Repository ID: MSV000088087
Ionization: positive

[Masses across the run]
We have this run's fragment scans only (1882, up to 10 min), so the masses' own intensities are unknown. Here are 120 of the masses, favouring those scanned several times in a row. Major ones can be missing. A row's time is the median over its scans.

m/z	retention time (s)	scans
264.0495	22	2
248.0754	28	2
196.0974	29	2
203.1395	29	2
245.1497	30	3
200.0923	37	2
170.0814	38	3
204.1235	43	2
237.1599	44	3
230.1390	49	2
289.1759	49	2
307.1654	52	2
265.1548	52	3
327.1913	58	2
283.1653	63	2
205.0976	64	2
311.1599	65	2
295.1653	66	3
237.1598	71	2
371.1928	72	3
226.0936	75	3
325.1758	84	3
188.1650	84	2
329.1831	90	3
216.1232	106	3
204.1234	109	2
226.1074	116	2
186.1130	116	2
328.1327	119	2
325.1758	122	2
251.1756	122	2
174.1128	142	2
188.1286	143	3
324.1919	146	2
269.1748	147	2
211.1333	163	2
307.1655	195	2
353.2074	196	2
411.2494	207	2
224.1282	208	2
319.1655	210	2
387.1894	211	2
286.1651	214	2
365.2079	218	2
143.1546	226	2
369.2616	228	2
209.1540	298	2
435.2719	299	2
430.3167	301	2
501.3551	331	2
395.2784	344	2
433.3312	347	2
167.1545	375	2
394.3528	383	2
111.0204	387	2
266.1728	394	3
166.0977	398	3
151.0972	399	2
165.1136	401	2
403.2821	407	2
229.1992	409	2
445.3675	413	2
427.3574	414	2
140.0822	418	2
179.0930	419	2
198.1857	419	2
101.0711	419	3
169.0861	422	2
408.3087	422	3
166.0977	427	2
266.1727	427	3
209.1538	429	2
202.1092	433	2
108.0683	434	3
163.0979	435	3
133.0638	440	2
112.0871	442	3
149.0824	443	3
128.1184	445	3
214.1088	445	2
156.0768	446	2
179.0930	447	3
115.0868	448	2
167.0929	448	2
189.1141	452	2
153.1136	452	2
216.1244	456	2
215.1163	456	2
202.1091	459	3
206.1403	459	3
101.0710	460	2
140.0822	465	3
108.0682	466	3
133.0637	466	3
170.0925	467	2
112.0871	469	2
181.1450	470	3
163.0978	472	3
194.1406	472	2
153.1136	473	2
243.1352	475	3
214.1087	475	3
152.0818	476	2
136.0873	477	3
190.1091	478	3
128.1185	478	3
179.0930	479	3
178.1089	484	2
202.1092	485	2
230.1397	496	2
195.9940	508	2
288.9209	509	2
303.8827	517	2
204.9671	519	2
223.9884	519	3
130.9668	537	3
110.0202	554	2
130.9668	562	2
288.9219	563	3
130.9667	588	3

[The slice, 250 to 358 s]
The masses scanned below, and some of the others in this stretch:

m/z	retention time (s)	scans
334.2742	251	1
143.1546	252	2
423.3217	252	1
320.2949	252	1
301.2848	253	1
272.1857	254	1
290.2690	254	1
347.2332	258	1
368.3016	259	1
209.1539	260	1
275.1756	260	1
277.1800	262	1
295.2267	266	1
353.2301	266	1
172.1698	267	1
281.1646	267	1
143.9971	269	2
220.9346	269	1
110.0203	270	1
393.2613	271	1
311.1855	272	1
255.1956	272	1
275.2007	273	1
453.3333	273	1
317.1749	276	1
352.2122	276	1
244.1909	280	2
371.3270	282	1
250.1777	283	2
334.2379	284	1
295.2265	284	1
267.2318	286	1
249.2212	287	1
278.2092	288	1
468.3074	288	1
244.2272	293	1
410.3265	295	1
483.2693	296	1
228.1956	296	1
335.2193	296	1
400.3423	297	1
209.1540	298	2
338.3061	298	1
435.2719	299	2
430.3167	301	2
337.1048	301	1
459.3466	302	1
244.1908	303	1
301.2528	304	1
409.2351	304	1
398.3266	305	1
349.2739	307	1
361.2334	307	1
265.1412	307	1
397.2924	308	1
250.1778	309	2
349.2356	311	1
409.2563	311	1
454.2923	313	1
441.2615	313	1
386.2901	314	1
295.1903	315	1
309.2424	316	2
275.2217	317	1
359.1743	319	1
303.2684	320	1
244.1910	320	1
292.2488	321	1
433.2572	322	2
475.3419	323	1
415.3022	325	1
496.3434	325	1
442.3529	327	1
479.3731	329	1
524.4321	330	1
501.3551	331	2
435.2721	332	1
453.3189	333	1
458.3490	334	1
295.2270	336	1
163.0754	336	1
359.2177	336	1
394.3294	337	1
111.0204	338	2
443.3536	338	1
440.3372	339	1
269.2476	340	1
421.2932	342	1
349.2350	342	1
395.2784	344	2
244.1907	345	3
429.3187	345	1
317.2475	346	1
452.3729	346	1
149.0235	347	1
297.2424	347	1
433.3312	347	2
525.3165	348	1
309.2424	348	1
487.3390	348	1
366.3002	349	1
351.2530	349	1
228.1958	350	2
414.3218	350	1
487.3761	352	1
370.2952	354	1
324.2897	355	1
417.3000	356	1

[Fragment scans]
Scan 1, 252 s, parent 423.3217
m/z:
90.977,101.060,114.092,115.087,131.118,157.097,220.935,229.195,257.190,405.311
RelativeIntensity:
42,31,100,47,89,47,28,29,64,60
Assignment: C24H43N2O4+; most likely C24H42N2O4 as [M+H]+. No structure assigned.
Fragment ions:
101.060 = C5H9O2+
114.092 = C6H12NO+
115.087 = C5H11N2O+
131.118 = C6H15N2O+
157.097 = C7H13N2O2+
229.195 = C17H25+
405.311 = C24H41N2O3+ (H2O lost)

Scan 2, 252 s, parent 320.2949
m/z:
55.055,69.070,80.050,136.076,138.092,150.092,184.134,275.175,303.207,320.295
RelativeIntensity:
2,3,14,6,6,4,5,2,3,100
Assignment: Composition C21H38NO+; not identified further.
Ranked candidates for C21H38NO [M]+:
16-pyridin-1-ium-1-ylhexadecan-1-ol, OCCCCCCCCCCCCCCCC[n+]1ccccc1, p=21%
not listed, p=79%
Fragment ions:
55.055 = C4H7+
69.070 = C5H9+
80.050 = C5H6N+
136.076 = C8H10NO+
138.092 = C8H12NO+
150.092 = C9H12NO+
320.295 = C21H38NO+ (precursor)

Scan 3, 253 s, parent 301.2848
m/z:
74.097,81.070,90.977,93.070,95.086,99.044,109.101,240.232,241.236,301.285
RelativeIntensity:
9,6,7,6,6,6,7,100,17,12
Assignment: Composition C17H37N2O2+; not identified further.
Ranked candidates for C17H36N2O2 [M+H]+:
lauramidopropyl dimethylamine oxide, CCCCCCCCCCCC(=O)NCCC[N+](C)(C)[O-], p=23%
not listed, p=77%
Fragment ions:
74.097 = C4H12N+
81.070 = C6H9+
93.070 = C7H9+
95.086 = C7H11+
99.044 = C5H7O2+
109.101 = C8H13+
240.232 = C15H30NO+ (C2H7NO lost)
301.285 = C17H37N2O2+ (precursor)

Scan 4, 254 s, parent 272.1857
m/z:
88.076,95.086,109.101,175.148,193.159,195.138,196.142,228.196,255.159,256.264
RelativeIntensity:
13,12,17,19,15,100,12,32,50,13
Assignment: Composition C14H26NO4+; not identified further.
Fragment ions:
95.086 = C7H11+
109.101 = C8H13+
175.148 = C13H19+
193.159 = C13H21O+ (CH5NO3 lost)
195.138 = C12H19O2+ (C2H7NO2 lost)
228.196 = C13H26NO2+ (CO2 lost)
255.159 = C14H23O4+ (NH3 lost)

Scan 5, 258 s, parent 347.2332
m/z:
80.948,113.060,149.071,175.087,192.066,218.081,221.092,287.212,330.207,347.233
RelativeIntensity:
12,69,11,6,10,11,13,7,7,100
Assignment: Composition C20H31N2O3+; not identified further.
Fragment ions:
113.060 = C6H9O2+
149.071 = C8H9N2O+
175.087 = C10H11N2O+
192.066 = C10H10NO3+
218.081 = C12H12NO3+
221.092 = C11H13N2O3+
287.212 = C18H27N2O+ (C2H4O2 lost)
330.207 = C20H28NO3+ (NH3 lost)
347.233 = C20H31N2O3+ (precursor)

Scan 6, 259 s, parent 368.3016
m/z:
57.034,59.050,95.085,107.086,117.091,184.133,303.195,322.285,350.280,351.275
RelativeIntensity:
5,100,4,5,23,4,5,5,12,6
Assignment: C18H42NO6+; most likely C18H38O6 as [M+NH4]+. No structure assigned.
Ranked candidates for C18H38O6 [M+NH4]+:
CCCOC(C)COC(C)COC(C)COC(C)COC(C)CO, p=19%
CC(O)COC(C)COC(C)COC(C)COC(C)COC(C)C (in silico), p=14%
CC(C)OC(C)COC(C)COC(C)COC(C)COC(C)CO, p=6%
CCCOCC(C)OCC(C)OCC(C)OCC(C)OCC(C)O, p=6%
not listed, p=55%
Fragment ions:
57.034 = C3H5O+
59.050 = C3H7O+
107.086 = C8H11+
117.091 = C6H13O2+
184.133 = C10H18NO2+
351.275 = C18H39O6+ (NH3 lost)

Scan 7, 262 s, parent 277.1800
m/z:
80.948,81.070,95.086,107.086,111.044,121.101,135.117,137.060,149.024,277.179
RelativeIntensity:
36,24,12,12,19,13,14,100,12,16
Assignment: Composition C17H25O3+; not identified further.
Ranked candidates for C17H24O3 [M+H]+:
shogaol, CCCCCC=CC(=O)CCc1ccc(O)c(OC)c1, p=11%
not listed, p=89%
Fragment ions:
81.070 = C6H9+
95.086 = C7H11+
107.086 = C8H11+
111.044 = C6H7O2+
121.101 = C9H13+
135.117 = C10H15+
137.060 = C8H9O2+
149.024 = C8H5O3+
277.179 = C17H25O3+ (precursor)

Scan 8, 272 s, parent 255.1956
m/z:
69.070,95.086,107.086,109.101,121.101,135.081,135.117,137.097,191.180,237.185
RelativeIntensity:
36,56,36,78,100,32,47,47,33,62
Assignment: Composition C15H27O3+; not identified further.
Fragment ions:
69.070 = C5H9+
95.086 = C7H11+
107.086 = C8H11+
109.101 = C8H13+
121.101 = C9H13+
135.081 = C9H11O+
135.117 = C10H15+
137.097 = C9H13O+
191.180 = C14H23+ (CH2O2 + H2O lost)
237.185 = C15H25O2+ (H2O lost)

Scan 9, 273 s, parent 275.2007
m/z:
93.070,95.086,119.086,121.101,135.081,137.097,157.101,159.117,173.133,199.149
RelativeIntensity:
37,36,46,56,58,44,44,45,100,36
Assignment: Composition C18H27O2+; not identified further.
Fragment ions:
93.070 = C7H9+
95.086 = C7H11+
119.086 = C9H11+
121.101 = C9H13+
135.081 = C9H11O+
137.097 = C9H13O+
157.101 = C12H13+
159.117 = C12H15+
173.133 = C13H17+
199.149 = C15H19+ (C3H8O2 lost)

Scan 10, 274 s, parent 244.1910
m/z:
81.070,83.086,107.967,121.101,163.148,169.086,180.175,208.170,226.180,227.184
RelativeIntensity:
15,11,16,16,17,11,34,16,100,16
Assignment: C13H26NO3+; most likely C13H25NO3 as [M+H]+. No structure assigned.
Ranked candidates for C13H25NO3 [M+H]+:
13-amino-13-oxotridecanoic acid, NC(=O)CCCCCCCCCCCC(=O)O (in silico), p=21%
not listed, p=79%
Fragment ions:
81.070 = C6H9+
83.086 = C6H11+
121.101 = C9H13+
163.148 = C12H19+
180.175 = C12H22N+ (CH2O2 + H2O lost)
208.170 = C13H22NO+ (2 H2O lost)
226.180 = C13H24NO2+ (H2O lost)

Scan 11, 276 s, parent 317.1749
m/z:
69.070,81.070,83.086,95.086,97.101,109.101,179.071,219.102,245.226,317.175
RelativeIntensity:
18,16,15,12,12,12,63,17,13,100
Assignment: Composition C19H25O4+; not identified further.
Fragment ions:
69.070 = C5H9+
81.070 = C6H9+
83.086 = C6H11+
95.086 = C7H11+
97.101 = C7H13+
109.101 = C8H13+
179.071 = C10H11O3+
219.102 = C13H15O3+ (C6H10O lost)
317.175 = C19H25O4+ (precursor)

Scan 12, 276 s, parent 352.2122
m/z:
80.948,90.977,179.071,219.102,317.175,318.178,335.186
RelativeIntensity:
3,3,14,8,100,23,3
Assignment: C19H30NO5+; most likely C19H26O5 as [M+NH4]+. No structure assigned.
Fragment ions:
179.071 = C10H11O3+
219.102 = C13H15O3+
317.175 = C19H25O4+ (H2O + NH3 lost)

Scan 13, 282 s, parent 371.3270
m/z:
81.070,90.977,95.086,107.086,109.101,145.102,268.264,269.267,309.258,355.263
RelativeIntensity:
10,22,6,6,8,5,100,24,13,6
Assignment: Composition C21H43N2O3+; not identified further.
Fragment ions:
81.070 = C6H9+
95.086 = C7H11+
107.086 = C8H11+
109.101 = C8H13+
145.102 = C11H13+
268.264 = C17H34NO+

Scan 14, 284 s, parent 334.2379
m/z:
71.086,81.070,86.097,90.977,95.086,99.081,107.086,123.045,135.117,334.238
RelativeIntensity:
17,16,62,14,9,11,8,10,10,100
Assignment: Composition C20H32NO3+; not identified further.
Fragment ions:
71.086 = C5H11+
81.070 = C6H9+
86.097 = C5H12N+
95.086 = C7H11+
99.081 = C6H11O+
107.086 = C8H11+
123.045 = C7H7O2+
135.117 = C10H15+
334.238 = C20H32NO3+ (precursor)

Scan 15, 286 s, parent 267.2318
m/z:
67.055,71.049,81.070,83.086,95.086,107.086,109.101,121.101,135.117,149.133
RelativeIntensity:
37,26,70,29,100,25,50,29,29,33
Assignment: Composition C17H31O2+; not identified further.
Fragment ions:
67.055 = C5H7+
71.049 = C4H7O+
81.070 = C6H9+
83.086 = C6H11+
95.086 = C7H11+
107.086 = C8H11+
109.101 = C8H13+
121.101 = C9H13+
135.117 = C10H15+
149.133 = C11H17+

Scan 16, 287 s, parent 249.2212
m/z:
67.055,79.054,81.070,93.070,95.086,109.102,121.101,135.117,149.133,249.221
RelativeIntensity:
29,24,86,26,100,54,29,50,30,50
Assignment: Composition C17H29O+; not identified further.
Fragment ions:
67.055 = C5H7+
79.054 = C6H7+
81.070 = C6H9+
93.070 = C7H9+
95.086 = C7H11+
109.102 = C8H13+
121.101 = C9H13+
135.117 = C10H15+
149.133 = C11H17+
249.221 = C17H29O+ (precursor)

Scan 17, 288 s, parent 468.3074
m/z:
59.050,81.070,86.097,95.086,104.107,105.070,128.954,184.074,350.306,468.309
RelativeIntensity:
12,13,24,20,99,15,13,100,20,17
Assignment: Lipid: LPC 14:0 (C22H46NO7P, [M+H]+).
Fragment ions:
59.050 = C3H7O+
81.070 = C6H9+
86.097 = C5H12N+
95.086 = C7H11+
104.107 = C5H14NO+
105.070 = C8H9+
184.074 = C5H15NO4P+
468.309 = C22H47NO7P+ (precursor)

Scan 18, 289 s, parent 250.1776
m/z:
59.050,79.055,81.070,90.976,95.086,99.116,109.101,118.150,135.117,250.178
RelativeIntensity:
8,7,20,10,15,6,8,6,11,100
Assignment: Composition C13H25NNaO2+; not identified further. This ion alone may not settle the call.
Fragment ions:
59.050 = C3H7O+
79.055 = C6H7+
81.070 = C6H9+
95.086 = C7H11+
99.116 = C7H15+
109.101 = C8H13+
135.117 = C10H15+
250.178 = C13H25NNaO2+ (precursor)

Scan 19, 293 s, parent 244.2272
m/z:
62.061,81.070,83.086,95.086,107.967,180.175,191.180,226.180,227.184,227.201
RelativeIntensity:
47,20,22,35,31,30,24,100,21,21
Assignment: Level 3: NAE 12:0 | C14H29NO2 | [M+H]+.
Fragment ions:
62.061 = C2H8NO+
81.070 = C6H9+
83.086 = C6H11+
95.086 = C7H11+
180.175 = C12H22N+
191.180 = C14H23+ (2 H2O + NH3 lost)
227.201 = C14H27O2+ (NH3 lost)

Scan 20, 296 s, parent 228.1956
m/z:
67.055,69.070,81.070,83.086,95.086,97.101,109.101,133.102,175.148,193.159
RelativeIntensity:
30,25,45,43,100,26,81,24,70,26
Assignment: Composition C13H26NO2+; not identified further.
Fragment ions:
67.055 = C5H7+
69.070 = C5H9+
81.070 = C6H9+
83.086 = C6H11+
95.086 = C7H11+
97.101 = C7H13+
109.101 = C8H13+
133.102 = C10H13+
175.148 = C13H19+ (2 H2O + NH3 lost)
193.159 = C13H21O+ (H2O + NH3 lost)

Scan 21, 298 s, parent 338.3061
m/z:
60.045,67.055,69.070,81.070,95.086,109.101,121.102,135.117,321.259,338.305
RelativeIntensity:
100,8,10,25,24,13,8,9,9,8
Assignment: C21H40NO2+; most likely C21H39NO2 as [M+H]+. No structure assigned.
Fragment ions:
60.045 = C2H6NO+
67.055 = C5H7+
69.070 = C5H9+
81.070 = C6H9+
95.086 = C7H11+
109.101 = C8H13+
121.102 = C9H13+
135.117 = C10H15+
338.305 = C21H40NO2+ (precursor)

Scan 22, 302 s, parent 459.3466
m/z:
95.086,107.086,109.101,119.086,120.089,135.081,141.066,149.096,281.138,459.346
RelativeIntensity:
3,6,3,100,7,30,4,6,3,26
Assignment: Level 3: related to the [M+H-2H2O]+ ion of a known compound, CCC1C(O)C2C(CC(O)C3(C)C(C(C)CC(C)C(=O)O)CCC23)C2(C)CCC(O)CC12, with +C2H4O (+44.0262 Da). That gives C29H47O4+. The formula is firmer than the structure.
Fragment ions:
107.086 = C8H11+
119.086 = C9H11+
135.081 = C9H11O+
149.096 = C10H13O+
459.346 = C29H47O4+ (precursor)

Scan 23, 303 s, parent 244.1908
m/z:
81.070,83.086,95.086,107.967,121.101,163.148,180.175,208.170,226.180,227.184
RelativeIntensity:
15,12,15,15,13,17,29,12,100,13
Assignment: C13H26NO3+; most likely C13H25NO3 as [M+H]+. No structure assigned.
Ranked candidates for C13H25NO3 [M+H]+:
13-amino-13-oxotridecanoic acid, NC(=O)CCCCCCCCCCCC(=O)O (in silico), p=21%
not listed, p=79%
Fragment ions:
81.070 = C6H9+
83.086 = C6H11+
95.086 = C7H11+
121.101 = C9H13+
163.148 = C12H19+
180.175 = C12H22N+ (CH2O2 + H2O lost)
208.170 = C13H22NO+ (2 H2O lost)
226.180 = C13H24NO2+ (H2O lost)

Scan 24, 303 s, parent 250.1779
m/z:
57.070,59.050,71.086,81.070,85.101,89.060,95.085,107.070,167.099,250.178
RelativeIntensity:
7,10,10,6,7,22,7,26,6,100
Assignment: Composition C13H25NNaO2+; not identified further. This ion alone may not settle the call.
Fragment ions:
57.070 = C4H9+
59.050 = C3H7O+
71.086 = C5H11+
81.070 = C6H9+
85.101 = C6H13+
95.085 = C7H11+
250.178 = C13H25NNaO2+ (precursor)

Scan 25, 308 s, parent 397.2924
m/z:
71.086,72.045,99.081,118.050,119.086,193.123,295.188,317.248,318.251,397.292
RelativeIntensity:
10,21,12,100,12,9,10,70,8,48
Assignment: Small ions: 119.086 C9H11+, 118.050 C4H8NO3+, 99.081 C6H11O+, 72.045 C3H6NO+, 71.086 C5H11+. No confident formula. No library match.

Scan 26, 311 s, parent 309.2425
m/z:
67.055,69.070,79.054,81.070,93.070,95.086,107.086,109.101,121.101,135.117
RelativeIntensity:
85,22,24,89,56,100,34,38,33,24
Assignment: Composition C19H33O3+; not identified further.
Ranked candidates for C19H34O4 [M+H-H2O]+:
Avocadyne Acetate, C#CCCCCCCCCCCCC(O)CC(O)COC(C)=O, p=11%
not listed, p=89%
Fragment ions:
67.055 = C5H7+
69.070 = C5H9+
79.054 = C6H7+
81.070 = C6H9+
93.070 = C7H9+
95.086 = C7H11+
107.086 = C8H11+
109.101 = C8H13+
121.101 = C9H13+
135.117 = C10H15+

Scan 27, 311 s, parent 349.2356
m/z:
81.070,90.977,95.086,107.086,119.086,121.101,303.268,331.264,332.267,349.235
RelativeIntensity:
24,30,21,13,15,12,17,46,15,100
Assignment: Tentative composition C19H34NaO4+. This ion alone may not settle the call.
Fragment ions:
81.070 = C6H9+
95.086 = C7H11+
107.086 = C8H11+
119.086 = C9H11+
121.101 = C9H13+
349.235 = C19H34NaO4+ (precursor)

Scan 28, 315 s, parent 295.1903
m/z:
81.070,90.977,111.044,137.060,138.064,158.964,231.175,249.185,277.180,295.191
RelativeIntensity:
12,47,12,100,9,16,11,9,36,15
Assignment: Composition C17H27O4+; not identified further.
Fragment ions:
81.070 = C6H9+
111.044 = C6H7O2+
137.060 = C8H9O2+
231.175 = C16H23O+ (CH2O2 + H2O lost)
249.185 = C16H25O2+ (CH2O2 lost)
277.180 = C17H25O3+ (H2O lost)
295.191 = C17H27O4+ (precursor)

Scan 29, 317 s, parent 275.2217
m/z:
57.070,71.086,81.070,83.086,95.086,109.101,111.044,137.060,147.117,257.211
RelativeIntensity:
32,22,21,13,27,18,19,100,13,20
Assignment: Composition C15H31O4+; not identified further.
Fragment ions:
57.070 = C4H9+
71.086 = C5H11+
81.070 = C6H9+
83.086 = C6H11+
95.086 = C7H11+
109.101 = C8H13+
111.044 = C6H7O2+
147.117 = C11H15+
257.211 = C15H29O3+ (H2O lost)

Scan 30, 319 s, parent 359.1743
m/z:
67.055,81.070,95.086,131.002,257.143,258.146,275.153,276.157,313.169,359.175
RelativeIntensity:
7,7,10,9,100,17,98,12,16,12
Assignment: Losses from the precursor: CH2O2 to 313.169. Small ions: 95.086 C7H11+, 81.070 C6H9+, 67.055 C5H7+. Tentative formulas, best first: C14H33O6P2+ 0.14. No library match.

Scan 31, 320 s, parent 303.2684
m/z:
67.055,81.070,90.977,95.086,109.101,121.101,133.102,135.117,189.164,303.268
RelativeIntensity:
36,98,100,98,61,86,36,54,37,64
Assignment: Composition C21H35O+; not identified further.
Ranked candidates for C21H34O [M+H]+:
2-[(8Z,11Z)-heptadeca-8,11-dienyl]furan, CCCCCC=CCC=CCCCCCCCc1ccco1, p=11%
not listed, p=89%
Fragment ions:
67.055 = C5H7+
81.070 = C6H9+
95.086 = C7H11+
109.101 = C8H13+
121.101 = C9H13+
133.102 = C10H13+
135.117 = C10H15+
189.164 = C14H21+
303.268 = C21H35O+ (precursor)

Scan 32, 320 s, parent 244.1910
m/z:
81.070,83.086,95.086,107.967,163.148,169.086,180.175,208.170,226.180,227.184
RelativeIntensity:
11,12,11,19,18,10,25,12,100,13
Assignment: C13H26NO3+; most likely C13H25NO3 as [M+H]+. No structure assigned.
Ranked candidates for C13H25NO3 [M+H]+:
13-amino-13-oxotridecanoic acid, NC(=O)CCCCCCCCCCCC(=O)O (in silico), p=21%
not listed, p=79%
Fragment ions:
81.070 = C6H9+
83.086 = C6H11+
95.086 = C7H11+
163.148 = C12H19+
180.175 = C12H22N+ (CH2O2 + H2O lost)
208.170 = C13H22NO+ (2 H2O lost)
226.180 = C13H24NO2+ (H2O lost)

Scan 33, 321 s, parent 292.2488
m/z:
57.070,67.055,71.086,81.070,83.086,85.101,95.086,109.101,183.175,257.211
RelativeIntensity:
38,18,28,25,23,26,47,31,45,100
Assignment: Probably MG 12:0, C15H30O4, as [M+NH4]+.
Fragment ions:
57.070 = C4H9+
67.055 = C5H7+
71.086 = C5H11+
81.070 = C6H9+
83.086 = C6H11+
85.101 = C6H13+
95.086 = C7H11+
109.101 = C8H13+
183.175 = C12H23O+
257.211 = C15H29O3+ (H2O + NH3 lost)

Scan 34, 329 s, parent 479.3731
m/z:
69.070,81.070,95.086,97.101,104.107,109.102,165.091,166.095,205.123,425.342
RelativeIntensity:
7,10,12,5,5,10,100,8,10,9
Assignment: Tentatively Cc1c(C)c2c(c(C)c1O)CCC(C)(CCCC(C)CCCC(C)(O)CCC(O)C(C)(C)O)O2 or a related isomer (C29H50O5, [M+H]+).
Ranked candidates for C29H50O5 [M+H]+:
Cc1c(C)c2c(c(C)c1O)CCC(C)(CCCC(C)CCCC(C)(O)CCC(O)C(C)(C)O)O2, p=12%
CCC(O)C(O)CCC(C)(O)CCCC(C)CCCC1(C)CCc2c(C)c(O)c(C)c(C)c2O1, p=6%
Cc1c(C)c2c(c(C)c1O)CCC(C)(CCCC(CO)CCCC(CO)CCCC(C)CO)O2, p=4%
not listed, p=78%
Fragment ions:
69.070 = C5H9+
81.070 = C6H9+
95.086 = C7H11+
97.101 = C7H13+
109.102 = C8H13+
165.091 = C10H13O2+
205.123 = C13H17O2+
425.342 = C29H45O2+ (3 H2O lost)

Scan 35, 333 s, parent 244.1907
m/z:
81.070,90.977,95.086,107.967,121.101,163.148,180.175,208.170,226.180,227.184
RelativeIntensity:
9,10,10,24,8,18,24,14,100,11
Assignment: C13H26NO3+; most likely C13H25NO3 as [M+H]+. No structure assigned. Likely class: Fatty Acyls.
Ranked candidates for C13H25NO3 [M+H]+:
13-amino-13-oxotridecanoic acid, NC(=O)CCCCCCCCCCCC(=O)O (in silico), p=13%
N-Undecanoylglycine, CCCCCCCCCCC(=O)NCC(=O)O, p=5%
not listed, p=82%
Fragment ions:
81.070 = C6H9+
95.086 = C7H11+
121.101 = C9H13+
163.148 = C12H19+
180.175 = C12H22N+ (CH2O2 + H2O lost)
208.170 = C13H22NO+ (2 H2O lost)
226.180 = C13H24NO2+ (H2O lost)

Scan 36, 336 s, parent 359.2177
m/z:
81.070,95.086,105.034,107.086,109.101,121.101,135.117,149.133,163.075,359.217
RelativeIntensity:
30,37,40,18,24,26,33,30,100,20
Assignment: Tentative formulas, best first: C17H31N2O6+ 0.73. If right, neutral C17H30N2O6, [M+H]+. Assuming C17H31N2O6+: assigned ions: 163.075 C10H11O2+, 149.133 C11H17+, 135.117 C10H15+, 121.101 C9H13+, 109.101 C8H13+, 107.086 C8H11+, 105.034 C7H5O+, 95.086 C7H11+, 81.070 C6H9+. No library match.

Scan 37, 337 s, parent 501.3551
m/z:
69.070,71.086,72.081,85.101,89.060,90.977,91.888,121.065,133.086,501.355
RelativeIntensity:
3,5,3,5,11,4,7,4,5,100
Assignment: Appears at about the same time as scan 34, and together they fit one molecule, C29H50O5, as [M+H]+ there and [M+Na]+ here. The ion is then C29H50NaO5+.
Fragment ions:
69.070 = C5H9+
71.086 = C5H11+
85.101 = C6H13+
121.065 = C8H9O+
501.355 = C29H50NaO5+ (precursor)

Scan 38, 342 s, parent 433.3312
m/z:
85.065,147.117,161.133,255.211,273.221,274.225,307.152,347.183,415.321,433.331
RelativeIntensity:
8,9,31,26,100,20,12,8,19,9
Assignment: C27H45O4+; most likely C27H44O4 as [M+H]+. No structure assigned.
Fragment ions:
85.065 = C5H9O+
147.117 = C11H15+
161.133 = C12H17+
255.211 = C19H27+
273.221 = C19H29O+
415.321 = C27H43O3+ (H2O lost)
433.331 = C27H45O4+ (precursor)

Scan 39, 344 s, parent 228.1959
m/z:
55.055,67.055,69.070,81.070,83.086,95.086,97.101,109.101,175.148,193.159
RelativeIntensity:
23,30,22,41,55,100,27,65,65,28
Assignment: Composition C13H26NO2+; not identified further.
Fragment ions:
55.055 = C4H7+
67.055 = C5H7+
69.070 = C5H9+
81.070 = C6H9+
83.086 = C6H11+
95.086 = C7H11+
97.101 = C7H13+
109.101 = C8H13+
175.148 = C13H19+ (2 H2O + NH3 lost)
193.159 = C13H21O+ (H2O + NH3 lost)

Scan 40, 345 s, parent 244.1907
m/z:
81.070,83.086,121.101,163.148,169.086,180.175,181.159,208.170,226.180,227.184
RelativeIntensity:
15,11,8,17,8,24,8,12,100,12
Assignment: C13H26NO3+; most likely C13H25NO3 as [M+H]+. No structure assigned.
Ranked candidates for C13H25NO3 [M+H]+:
13-amino-13-oxotridecanoic acid, NC(=O)CCCCCCCCCCCC(=O)O (in silico), p=21%
not listed, p=79%
Fragment ions:
81.070 = C6H9+
83.086 = C6H11+
121.101 = C9H13+
163.148 = C12H19+
180.175 = C12H22N+ (CH2O2 + H2O lost)
181.159 = C12H21O+ (CH5NO2 lost)
208.170 = C13H22NO+ (2 H2O lost)
226.180 = C13H24NO2+ (H2O lost)

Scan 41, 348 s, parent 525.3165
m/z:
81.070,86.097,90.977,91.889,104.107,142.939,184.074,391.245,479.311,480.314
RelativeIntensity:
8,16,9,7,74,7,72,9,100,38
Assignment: Losses from the precursor: CH2O2 to 479.311. Tentative formulas, best first: C27H45N2O8+ 0.78. Assuming C27H45N2O8+: assigned ions: 479.311 C26H43N2O6+, 391.245 C18H35N2O7+, 104.107 C5H14NO+, 86.097 C5H12N+, 81.070 C6H9+. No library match.

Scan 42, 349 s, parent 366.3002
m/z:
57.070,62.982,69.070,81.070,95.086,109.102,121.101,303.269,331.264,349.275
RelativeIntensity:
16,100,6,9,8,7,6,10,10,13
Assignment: Tentative composition C22H40NO3+. Some main peaks are unassigned, so the spectrum may be mixed.

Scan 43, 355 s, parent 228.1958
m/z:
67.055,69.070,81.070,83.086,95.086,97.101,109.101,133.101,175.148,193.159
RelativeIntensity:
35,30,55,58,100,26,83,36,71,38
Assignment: Composition C13H26NO2+; not identified further.
Fragment ions:
67.055 = C5H7+
69.070 = C5H9+
81.070 = C6H9+
83.086 = C6H11+
95.086 = C7H11+
97.101 = C7H13+
109.101 = C8H13+
133.101 = C10H13+
175.148 = C13H19+ (2 H2O + NH3 lost)
193.159 = C13H21O+ (H2O + NH3 lost)

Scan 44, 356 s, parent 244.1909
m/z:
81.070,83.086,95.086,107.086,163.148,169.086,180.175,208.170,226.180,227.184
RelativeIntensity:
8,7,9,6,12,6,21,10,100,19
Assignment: C13H26NO3+; most likely C13H25NO3 as [M+H]+. No structure assigned. Likely class: Fatty Acyls.
Ranked candidates for C13H25NO3 [M+H]+:
13-amino-13-oxotridecanoic acid, NC(=O)CCCCCCCCCCCC(=O)O (in silico), p=21%
not listed, p=79%
Fragment ions:
81.070 = C6H9+
83.086 = C6H11+
95.086 = C7H11+
107.086 = C8H11+
163.148 = C12H19+
180.175 = C12H22N+ (CH2O2 + H2O lost)
208.170 = C13H22NO+ (2 H2O lost)
226.180 = C13H24NO2+ (H2O lost)

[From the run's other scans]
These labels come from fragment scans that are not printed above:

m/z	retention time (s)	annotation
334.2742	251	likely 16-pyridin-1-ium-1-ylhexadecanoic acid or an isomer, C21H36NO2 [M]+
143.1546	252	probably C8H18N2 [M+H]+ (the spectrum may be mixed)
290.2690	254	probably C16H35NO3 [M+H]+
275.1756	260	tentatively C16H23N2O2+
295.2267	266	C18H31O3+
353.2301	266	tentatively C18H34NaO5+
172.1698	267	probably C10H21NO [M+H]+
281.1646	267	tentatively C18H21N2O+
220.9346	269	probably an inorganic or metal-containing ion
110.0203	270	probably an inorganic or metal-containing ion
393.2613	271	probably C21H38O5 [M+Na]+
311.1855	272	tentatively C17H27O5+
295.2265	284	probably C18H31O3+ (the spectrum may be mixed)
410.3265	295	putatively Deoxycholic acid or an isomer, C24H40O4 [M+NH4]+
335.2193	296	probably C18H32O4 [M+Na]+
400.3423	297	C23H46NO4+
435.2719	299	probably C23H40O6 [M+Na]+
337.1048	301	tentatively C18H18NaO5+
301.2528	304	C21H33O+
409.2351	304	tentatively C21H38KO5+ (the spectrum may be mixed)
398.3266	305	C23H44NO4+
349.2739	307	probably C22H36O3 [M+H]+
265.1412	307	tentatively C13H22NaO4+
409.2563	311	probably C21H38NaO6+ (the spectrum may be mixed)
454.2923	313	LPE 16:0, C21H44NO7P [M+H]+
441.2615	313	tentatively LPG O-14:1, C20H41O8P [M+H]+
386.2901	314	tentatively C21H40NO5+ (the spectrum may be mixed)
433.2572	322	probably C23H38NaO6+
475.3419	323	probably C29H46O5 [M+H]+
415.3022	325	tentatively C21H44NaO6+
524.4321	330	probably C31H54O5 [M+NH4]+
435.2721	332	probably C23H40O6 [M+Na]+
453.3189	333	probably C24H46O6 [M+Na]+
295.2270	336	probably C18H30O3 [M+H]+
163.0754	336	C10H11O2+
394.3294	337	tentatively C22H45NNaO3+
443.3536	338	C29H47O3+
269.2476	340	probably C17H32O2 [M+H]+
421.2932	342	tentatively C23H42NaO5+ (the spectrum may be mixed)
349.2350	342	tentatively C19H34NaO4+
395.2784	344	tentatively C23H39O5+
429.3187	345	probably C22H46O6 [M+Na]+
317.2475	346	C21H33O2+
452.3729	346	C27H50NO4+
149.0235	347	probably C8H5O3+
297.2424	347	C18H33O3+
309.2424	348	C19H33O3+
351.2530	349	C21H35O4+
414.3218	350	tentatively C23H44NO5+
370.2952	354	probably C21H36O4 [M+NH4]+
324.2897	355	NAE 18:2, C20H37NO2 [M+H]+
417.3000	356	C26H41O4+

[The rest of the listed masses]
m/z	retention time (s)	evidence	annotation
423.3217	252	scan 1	probably C24H42N2O4 [M+H]+
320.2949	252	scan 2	C21H38NO+
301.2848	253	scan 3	C17H37N2O2+
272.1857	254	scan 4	C14H26NO4+
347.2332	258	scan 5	C20H31N2O3+
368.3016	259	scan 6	probably C18H38O6 [M+NH4]+
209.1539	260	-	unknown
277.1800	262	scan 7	C17H25O3+
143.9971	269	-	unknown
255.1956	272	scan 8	C15H27O3+
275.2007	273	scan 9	C18H27O2+
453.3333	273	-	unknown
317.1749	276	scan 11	C19H25O4+
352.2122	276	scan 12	probably C19H26O5 [M+NH4]+
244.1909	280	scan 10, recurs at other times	probably C13H25NO3 [M+H]+ (perhaps background, or a peak's tail)
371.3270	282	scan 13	C21H43N2O3+
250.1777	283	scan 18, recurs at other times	probably C13H25NNaO2+ (perhaps background, or a peak's tail)
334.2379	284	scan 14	C20H32NO3+
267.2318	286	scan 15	C17H31O2+
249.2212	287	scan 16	C17H29O+
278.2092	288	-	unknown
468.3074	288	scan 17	LPC 14:0, C22H46NO7P [M+H]+
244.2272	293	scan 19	NAE 12:0, C14H29NO2 [M+H]+
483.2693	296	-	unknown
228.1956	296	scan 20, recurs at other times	C13H26NO2+ (perhaps background, or a peak's tail)
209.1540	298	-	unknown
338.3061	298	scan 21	probably C21H39NO2 [M+H]+
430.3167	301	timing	probably [M+NH4]+ of the molecule that gives 435.2719 (C23H40O6)
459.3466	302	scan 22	C29H47O4+
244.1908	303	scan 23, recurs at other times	probably C13H25NO3 [M+H]+ (perhaps background, or a peak's tail)
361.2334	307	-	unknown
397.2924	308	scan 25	unknown
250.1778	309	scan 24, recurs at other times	probably C13H25NNaO2+ (perhaps background, or a peak's tail)
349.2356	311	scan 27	tentatively C19H34NaO4+
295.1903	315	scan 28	C17H27O4+
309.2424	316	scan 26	C19H33O3+
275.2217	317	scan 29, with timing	probably [M+H]+ of the molecule that gives 292.2488 (likely MG 12:0)
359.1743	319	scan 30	unknown
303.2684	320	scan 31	C21H35O+
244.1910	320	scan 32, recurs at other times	probably C13H25NO3 [M+H]+ (perhaps background, or a peak's tail)
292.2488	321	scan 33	likely MG 12:0, C15H30O4 [M+NH4]+
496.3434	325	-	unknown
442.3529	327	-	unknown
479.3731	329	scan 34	tentatively Cc1c(C)c2c(c(C)c1O)CCC(C)(CCCC(C)CCCC(C)(O)CCC(O)C(C)(C)O)O2 or an isomer, C29H50O5 [M+H]+
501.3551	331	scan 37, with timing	probably [M+Na]+ of the molecule that gives 479.3731 (C29H50O5)
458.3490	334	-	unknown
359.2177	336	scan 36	unknown
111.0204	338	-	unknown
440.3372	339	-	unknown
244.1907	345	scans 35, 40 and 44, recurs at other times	probably C13H25NO3 [M+H]+ (perhaps background, or a peak's tail)
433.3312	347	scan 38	probably C27H44O4 [M+H]+
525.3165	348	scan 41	unknown
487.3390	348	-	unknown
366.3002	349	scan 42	tentatively C22H40NO3+ (the spectrum may be mixed)
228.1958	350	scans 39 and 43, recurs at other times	C13H26NO2+ (perhaps background, or a peak's tail)
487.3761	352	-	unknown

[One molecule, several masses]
- At 299 s, 2 masses probably come from one molecule, C23H40O6: 435.2719 [M+Na]+ and 430.3167 [M+NH4]+.
- At 321 s, 2 masses probably come from one molecule, likely MG 12:0 (C15H30O4): 292.2488 [M+NH4]+ and 275.2217 [M+H]+.
- At 329 s, 2 masses probably come from one molecule, tentatively Cc1c(C)c2c(c(C)c1O)CCC(C)(CCCC(C)CCCC(C)(O)CCC(O)C(C)(C)O)O2 or an isomer (C29H50O5): 479.3731 [M+H]+ and 501.3551 [M+Na]+.